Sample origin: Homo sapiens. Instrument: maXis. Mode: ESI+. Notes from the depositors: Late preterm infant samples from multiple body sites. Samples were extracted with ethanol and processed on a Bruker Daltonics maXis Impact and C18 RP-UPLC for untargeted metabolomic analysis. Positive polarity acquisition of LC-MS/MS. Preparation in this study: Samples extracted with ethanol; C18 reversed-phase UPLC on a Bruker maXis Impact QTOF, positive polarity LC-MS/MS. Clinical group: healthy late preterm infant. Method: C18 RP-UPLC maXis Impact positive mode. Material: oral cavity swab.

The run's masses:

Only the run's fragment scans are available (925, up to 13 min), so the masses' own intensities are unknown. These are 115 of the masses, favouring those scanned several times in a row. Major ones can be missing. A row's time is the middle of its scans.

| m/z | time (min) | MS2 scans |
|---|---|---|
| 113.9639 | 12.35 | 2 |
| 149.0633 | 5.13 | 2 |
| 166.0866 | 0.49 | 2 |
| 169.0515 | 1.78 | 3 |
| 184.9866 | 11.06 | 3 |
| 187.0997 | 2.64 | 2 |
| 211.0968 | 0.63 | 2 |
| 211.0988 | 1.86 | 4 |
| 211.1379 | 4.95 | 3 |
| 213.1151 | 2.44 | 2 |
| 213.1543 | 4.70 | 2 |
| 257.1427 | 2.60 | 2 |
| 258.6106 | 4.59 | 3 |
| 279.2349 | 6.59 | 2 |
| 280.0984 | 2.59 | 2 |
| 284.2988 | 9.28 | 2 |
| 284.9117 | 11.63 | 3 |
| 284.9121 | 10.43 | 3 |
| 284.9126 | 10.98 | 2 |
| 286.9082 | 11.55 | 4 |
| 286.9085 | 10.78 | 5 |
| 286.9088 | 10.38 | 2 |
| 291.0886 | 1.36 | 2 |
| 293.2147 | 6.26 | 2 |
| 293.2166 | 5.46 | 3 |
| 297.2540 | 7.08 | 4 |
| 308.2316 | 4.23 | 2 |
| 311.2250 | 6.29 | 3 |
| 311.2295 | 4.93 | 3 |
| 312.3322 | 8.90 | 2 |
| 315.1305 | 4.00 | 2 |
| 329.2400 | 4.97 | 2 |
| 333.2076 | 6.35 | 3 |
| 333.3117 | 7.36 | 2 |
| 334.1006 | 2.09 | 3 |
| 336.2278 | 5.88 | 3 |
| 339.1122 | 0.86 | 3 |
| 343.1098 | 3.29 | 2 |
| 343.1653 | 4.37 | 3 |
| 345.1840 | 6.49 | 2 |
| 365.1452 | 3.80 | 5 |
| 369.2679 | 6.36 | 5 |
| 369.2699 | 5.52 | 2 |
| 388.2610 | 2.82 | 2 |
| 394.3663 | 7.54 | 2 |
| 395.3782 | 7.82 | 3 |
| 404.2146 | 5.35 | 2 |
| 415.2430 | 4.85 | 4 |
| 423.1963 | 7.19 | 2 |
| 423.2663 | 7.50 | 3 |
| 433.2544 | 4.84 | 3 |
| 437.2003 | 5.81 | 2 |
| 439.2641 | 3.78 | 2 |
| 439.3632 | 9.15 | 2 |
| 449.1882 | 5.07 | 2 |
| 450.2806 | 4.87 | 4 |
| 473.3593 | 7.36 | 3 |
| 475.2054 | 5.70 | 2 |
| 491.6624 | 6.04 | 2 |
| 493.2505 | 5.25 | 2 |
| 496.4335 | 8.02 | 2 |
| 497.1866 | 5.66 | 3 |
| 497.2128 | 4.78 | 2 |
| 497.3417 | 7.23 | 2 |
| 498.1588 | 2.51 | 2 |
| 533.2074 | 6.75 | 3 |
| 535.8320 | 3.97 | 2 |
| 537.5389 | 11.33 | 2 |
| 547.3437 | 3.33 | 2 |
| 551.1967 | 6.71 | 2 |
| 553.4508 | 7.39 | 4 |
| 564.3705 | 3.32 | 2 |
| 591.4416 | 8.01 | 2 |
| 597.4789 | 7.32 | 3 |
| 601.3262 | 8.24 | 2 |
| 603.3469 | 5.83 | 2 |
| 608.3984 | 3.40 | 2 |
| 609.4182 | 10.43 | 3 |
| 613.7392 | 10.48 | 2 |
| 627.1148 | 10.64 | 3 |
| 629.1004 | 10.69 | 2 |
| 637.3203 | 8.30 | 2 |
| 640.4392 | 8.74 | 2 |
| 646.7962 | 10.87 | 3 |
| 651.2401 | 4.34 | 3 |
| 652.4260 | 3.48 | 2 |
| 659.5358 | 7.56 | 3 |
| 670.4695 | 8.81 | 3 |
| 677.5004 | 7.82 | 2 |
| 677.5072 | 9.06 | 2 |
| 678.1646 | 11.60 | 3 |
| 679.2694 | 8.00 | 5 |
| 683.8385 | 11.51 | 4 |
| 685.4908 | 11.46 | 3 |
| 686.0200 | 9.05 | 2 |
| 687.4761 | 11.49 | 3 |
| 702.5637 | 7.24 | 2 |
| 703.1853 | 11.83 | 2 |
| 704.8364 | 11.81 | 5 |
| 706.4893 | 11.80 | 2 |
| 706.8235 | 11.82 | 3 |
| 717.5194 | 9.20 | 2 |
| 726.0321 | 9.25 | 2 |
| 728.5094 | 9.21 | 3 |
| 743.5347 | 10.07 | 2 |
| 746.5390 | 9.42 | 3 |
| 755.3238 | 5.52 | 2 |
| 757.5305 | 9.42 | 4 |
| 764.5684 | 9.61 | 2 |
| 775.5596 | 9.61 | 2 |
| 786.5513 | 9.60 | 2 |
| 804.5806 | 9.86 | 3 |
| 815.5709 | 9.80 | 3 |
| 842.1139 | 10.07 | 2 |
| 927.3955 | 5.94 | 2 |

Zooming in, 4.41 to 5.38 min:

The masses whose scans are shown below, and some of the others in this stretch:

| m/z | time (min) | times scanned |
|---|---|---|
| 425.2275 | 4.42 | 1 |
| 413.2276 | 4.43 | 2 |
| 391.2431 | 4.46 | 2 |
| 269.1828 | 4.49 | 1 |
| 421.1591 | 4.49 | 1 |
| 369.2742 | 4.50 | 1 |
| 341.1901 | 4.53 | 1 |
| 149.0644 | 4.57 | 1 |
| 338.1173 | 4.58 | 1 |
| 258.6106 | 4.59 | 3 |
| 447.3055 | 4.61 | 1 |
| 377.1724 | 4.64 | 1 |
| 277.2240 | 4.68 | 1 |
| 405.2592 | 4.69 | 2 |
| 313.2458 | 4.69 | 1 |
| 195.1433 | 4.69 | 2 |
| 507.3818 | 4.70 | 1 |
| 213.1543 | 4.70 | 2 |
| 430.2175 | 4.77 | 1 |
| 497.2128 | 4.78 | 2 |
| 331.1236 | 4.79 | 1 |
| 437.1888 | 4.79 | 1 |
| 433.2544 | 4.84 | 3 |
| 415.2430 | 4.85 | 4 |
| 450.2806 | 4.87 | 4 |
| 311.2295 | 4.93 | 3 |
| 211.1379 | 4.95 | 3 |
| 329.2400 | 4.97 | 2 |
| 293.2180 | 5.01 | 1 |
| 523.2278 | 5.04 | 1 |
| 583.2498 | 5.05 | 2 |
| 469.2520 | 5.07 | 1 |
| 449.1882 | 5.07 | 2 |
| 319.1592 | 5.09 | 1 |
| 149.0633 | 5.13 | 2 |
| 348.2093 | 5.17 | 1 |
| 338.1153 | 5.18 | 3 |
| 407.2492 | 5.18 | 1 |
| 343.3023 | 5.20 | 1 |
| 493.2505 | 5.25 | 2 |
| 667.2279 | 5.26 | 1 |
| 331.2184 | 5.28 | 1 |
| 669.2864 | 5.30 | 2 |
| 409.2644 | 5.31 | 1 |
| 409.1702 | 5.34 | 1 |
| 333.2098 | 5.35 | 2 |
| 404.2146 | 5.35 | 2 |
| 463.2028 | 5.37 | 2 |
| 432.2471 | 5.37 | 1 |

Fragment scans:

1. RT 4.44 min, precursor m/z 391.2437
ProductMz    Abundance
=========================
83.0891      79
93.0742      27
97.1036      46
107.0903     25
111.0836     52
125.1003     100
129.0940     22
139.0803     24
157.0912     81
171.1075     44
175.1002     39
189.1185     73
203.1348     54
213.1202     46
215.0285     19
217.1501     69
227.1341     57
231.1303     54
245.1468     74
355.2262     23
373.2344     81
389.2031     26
Best ion formula, uncertain: C21H36NaO5+. Another ion of the same compound would help confirm this. Much of the strong signal is not assigned to this ion.

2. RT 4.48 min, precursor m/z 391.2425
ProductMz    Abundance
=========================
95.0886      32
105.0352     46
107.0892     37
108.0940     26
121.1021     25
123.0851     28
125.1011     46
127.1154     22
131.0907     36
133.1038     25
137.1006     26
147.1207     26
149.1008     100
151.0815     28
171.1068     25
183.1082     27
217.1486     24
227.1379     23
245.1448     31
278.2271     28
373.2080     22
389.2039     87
Best ion formula, uncertain: C21H36NaO5+. Another ion of the same compound would help confirm this.

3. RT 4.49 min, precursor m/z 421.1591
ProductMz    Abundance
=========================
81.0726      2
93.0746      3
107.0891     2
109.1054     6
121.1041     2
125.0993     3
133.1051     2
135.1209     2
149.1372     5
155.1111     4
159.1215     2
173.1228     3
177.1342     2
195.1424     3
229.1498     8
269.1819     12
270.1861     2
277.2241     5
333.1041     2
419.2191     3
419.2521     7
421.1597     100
Best ion formula, uncertain: C23H26NaO6+. Another ion of the same compound would help confirm this.

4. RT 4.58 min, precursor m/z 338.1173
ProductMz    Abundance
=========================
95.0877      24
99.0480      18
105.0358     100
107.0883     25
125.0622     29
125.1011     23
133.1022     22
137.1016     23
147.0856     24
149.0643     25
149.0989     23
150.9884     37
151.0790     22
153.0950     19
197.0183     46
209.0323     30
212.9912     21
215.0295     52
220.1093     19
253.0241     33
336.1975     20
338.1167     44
Formula candidates: C16H18F2N3OS+ 0.88. Top candidate: [M+H]+ of C16H17F2N3OS. Under C16H18F2N3OS+: peaks explained: 253.0241 C11H7F2N2OS+, 212.9912 C8H3F2N2OS+, 107.0883 C5H12FO+. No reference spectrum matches.

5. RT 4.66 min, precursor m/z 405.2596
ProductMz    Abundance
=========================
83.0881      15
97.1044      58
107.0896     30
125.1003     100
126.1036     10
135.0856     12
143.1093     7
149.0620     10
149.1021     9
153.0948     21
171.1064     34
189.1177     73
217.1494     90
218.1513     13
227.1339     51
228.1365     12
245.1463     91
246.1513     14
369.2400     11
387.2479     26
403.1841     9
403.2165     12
Neutral losses: H2O to 387.2479, 2 H2O to 369.2400. Formula: undetermined. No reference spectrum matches.

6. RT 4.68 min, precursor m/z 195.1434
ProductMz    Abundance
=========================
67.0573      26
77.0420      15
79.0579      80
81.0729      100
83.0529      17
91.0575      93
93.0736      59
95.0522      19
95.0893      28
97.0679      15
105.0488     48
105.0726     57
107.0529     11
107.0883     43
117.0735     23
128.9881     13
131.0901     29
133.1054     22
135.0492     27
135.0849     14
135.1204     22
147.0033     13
Formula: undetermined. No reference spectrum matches.

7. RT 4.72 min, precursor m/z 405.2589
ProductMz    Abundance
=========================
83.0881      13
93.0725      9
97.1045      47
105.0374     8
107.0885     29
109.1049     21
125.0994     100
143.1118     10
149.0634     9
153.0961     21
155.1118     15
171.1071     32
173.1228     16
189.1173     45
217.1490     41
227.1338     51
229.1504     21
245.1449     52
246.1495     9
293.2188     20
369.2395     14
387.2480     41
Neutral losses: H2O to 387.2480, 2 H2O to 369.2395. Formula: undetermined. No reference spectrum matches.

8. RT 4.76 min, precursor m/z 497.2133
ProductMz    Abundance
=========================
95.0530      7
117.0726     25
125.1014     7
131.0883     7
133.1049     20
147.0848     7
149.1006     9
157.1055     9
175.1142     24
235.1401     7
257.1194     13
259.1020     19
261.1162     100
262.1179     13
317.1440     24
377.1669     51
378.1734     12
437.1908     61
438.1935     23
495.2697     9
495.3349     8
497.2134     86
Neutral losses: C2H4O2 to 437.1908. Formula: undetermined. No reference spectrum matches.

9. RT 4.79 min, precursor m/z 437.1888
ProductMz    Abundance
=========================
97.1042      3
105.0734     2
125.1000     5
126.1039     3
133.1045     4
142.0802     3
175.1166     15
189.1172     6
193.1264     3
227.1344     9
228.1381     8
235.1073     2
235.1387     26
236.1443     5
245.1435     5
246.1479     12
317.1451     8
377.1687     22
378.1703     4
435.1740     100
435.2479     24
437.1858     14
Neutral losses: C2H4O2 to 377.1687. Formula candidates: C25H29N2O3S+ 0.08. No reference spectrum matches.

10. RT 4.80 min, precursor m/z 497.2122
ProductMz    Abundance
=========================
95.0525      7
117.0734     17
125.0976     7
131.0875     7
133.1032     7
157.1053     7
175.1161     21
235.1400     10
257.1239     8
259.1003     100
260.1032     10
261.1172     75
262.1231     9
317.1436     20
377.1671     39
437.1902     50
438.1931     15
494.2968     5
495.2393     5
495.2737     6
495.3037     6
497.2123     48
Neutral losses: C2H4O2 to 437.1902. Formula candidates: C27H33N2O5S+ 0.12. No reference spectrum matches.

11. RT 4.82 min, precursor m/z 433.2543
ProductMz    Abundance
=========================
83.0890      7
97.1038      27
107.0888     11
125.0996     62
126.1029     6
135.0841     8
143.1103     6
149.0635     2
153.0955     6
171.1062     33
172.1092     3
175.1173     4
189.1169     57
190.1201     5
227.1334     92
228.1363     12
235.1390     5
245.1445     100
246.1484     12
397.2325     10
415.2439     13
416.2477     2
Neutral losses: H2O to 415.2439, 2 H2O to 397.2325. Formula: undetermined. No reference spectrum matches.

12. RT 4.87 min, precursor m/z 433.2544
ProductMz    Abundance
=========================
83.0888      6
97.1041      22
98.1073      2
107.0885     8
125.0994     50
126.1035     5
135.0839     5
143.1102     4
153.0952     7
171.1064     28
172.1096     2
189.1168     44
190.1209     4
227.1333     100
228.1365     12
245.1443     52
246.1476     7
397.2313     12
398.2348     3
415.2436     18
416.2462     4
Neutral losses: H2O to 415.2436, 2 H2O to 397.2313. Formula: undetermined. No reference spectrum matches.

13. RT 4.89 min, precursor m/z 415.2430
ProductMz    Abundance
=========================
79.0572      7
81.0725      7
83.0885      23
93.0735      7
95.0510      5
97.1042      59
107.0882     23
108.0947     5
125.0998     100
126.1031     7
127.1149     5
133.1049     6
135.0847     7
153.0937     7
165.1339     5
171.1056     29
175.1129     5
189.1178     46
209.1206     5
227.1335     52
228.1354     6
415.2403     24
Best ion formula, uncertain: C23H36NaO5+. Another ion of the same compound would help confirm this. Much of the strong signal is not assigned to this ion.

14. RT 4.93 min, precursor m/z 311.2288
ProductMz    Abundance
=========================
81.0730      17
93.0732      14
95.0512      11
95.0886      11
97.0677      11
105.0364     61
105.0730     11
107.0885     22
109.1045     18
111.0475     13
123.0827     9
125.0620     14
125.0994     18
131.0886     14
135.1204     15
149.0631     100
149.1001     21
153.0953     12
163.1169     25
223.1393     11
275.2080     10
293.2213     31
Neutral losses: 2 H2O to 275.2080. Fragments with one fitting formula: 95.0512 C6H7O+. Formula: undetermined. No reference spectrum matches.

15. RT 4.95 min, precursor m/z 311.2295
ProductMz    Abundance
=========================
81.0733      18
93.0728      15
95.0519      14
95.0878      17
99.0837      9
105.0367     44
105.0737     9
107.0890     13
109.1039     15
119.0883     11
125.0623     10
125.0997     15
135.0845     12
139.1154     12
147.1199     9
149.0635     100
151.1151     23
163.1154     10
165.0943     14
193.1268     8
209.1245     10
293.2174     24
Neutral losses: H2O to 293.2174. Formula: undetermined. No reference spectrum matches.

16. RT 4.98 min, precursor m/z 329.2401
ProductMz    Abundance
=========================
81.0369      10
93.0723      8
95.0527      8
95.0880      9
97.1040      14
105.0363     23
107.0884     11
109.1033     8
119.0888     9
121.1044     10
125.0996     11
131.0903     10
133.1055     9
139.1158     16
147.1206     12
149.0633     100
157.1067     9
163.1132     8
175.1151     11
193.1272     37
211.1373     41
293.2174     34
Neutral losses: 2 H2O to 293.2174. Formula: undetermined. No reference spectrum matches.

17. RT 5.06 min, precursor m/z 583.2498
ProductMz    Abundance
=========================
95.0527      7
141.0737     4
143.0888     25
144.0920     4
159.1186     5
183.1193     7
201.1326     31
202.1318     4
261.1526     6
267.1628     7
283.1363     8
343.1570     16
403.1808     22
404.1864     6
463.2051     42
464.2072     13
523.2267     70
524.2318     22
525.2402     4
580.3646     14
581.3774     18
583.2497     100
Best ion formula, uncertain: C33H35N4O6+. This scan alone may not settle the call. Estimated probability 0.65.
Fragment ions: m/z 159.1186 C12H15+; m/z 183.1193 C14H15+; m/z 201.1326 C8H17N4O2+; m/z 267.1628 C16H19N4+; m/z 463.2051 C30H27N2O3+; m/z 523.2267 C32H31N2O5+; m/z 525.2402 C32H33N2O5+; m/z 583.2497 C33H35N4O6+ (precursor)

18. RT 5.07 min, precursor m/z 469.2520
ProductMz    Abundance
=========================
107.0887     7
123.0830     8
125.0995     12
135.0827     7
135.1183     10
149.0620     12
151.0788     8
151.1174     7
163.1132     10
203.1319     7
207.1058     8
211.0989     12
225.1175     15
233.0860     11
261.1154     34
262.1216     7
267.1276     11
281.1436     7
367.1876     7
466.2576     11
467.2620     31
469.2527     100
Fragments with one fitting formula: 135.1183 C10H15+. Formula: undetermined. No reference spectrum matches.

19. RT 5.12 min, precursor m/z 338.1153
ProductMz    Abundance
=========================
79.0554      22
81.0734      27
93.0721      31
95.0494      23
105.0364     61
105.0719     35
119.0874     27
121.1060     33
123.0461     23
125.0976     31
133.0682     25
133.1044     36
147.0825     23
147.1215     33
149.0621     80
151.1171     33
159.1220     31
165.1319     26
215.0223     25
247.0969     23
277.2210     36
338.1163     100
Best ion formula, uncertain: C16H15F2N5Na+. This scan alone may not settle the call.

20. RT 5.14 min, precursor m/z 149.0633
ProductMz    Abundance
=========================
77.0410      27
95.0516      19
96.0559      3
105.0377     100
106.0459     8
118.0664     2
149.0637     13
Formula candidates: C6H13O2S+ 0.68. Under C6H13O2S+: fragments: 105.0377 C4H9OS+, 77.0410 C3H9S+. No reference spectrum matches.

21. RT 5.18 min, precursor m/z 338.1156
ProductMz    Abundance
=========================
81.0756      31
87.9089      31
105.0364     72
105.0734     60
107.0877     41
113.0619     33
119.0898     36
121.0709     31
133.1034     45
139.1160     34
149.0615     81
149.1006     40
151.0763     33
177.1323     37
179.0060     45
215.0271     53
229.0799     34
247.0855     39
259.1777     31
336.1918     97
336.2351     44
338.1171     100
Best ion formula, uncertain: C16H15F2N5Na+. This scan alone may not settle the call.

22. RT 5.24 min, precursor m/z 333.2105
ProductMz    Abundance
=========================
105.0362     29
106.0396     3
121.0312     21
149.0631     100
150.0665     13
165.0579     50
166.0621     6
Best ion formula, uncertain: C20H29O4+. This scan alone may not settle the call. Much of the strong signal is not assigned to this ion.

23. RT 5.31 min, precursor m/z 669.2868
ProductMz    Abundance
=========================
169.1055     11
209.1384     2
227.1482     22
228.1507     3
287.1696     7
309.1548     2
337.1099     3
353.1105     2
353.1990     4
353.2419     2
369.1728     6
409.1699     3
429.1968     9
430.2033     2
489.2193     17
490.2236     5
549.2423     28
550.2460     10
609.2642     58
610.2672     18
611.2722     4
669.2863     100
Neutral losses: C2H4O2 to 609.2642, C6H12O6 to 489.2193. Formula: undetermined. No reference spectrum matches.

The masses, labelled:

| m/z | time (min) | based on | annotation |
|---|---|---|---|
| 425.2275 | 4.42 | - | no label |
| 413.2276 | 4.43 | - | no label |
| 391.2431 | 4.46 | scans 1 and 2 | tentatively C21H36NaO5+ (the spectrum may be mixed) |
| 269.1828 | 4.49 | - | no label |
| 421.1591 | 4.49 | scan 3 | tentatively C23H26NaO6+ |
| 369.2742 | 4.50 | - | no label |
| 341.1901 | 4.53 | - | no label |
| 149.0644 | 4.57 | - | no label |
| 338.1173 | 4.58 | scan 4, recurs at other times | no label (perhaps background, or a peak's tail) |
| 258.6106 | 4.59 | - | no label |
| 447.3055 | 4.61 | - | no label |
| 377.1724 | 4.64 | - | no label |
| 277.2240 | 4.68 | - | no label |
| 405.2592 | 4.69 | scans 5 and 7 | no label |
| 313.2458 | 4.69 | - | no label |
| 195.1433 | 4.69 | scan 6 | no label |
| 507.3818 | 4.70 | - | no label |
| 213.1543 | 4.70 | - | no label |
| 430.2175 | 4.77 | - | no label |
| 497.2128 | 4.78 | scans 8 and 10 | no label |
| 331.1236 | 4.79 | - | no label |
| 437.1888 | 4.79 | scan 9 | no label |
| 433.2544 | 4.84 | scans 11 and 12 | no label |
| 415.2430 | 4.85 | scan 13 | tentatively C23H36NaO5+ (the spectrum may be mixed) |
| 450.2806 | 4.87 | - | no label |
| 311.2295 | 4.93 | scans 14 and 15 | no label |
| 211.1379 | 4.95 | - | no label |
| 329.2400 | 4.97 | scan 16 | no label |
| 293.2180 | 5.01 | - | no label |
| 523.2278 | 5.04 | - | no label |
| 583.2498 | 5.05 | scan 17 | tentatively C33H35N4O6+ |
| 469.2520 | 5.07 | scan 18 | no label |
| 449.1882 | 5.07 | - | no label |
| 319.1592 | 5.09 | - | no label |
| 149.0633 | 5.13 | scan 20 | no label |
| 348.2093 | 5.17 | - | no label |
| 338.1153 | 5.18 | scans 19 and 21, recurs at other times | tentatively C16H15F2N5Na+ (perhaps background, or a peak's tail) |
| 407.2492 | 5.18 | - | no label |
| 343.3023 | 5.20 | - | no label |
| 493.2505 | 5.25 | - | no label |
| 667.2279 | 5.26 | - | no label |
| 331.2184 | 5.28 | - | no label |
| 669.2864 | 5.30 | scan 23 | no label |
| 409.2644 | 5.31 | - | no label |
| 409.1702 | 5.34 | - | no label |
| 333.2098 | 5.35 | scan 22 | tentatively C20H29O4+ (the spectrum may be mixed) |
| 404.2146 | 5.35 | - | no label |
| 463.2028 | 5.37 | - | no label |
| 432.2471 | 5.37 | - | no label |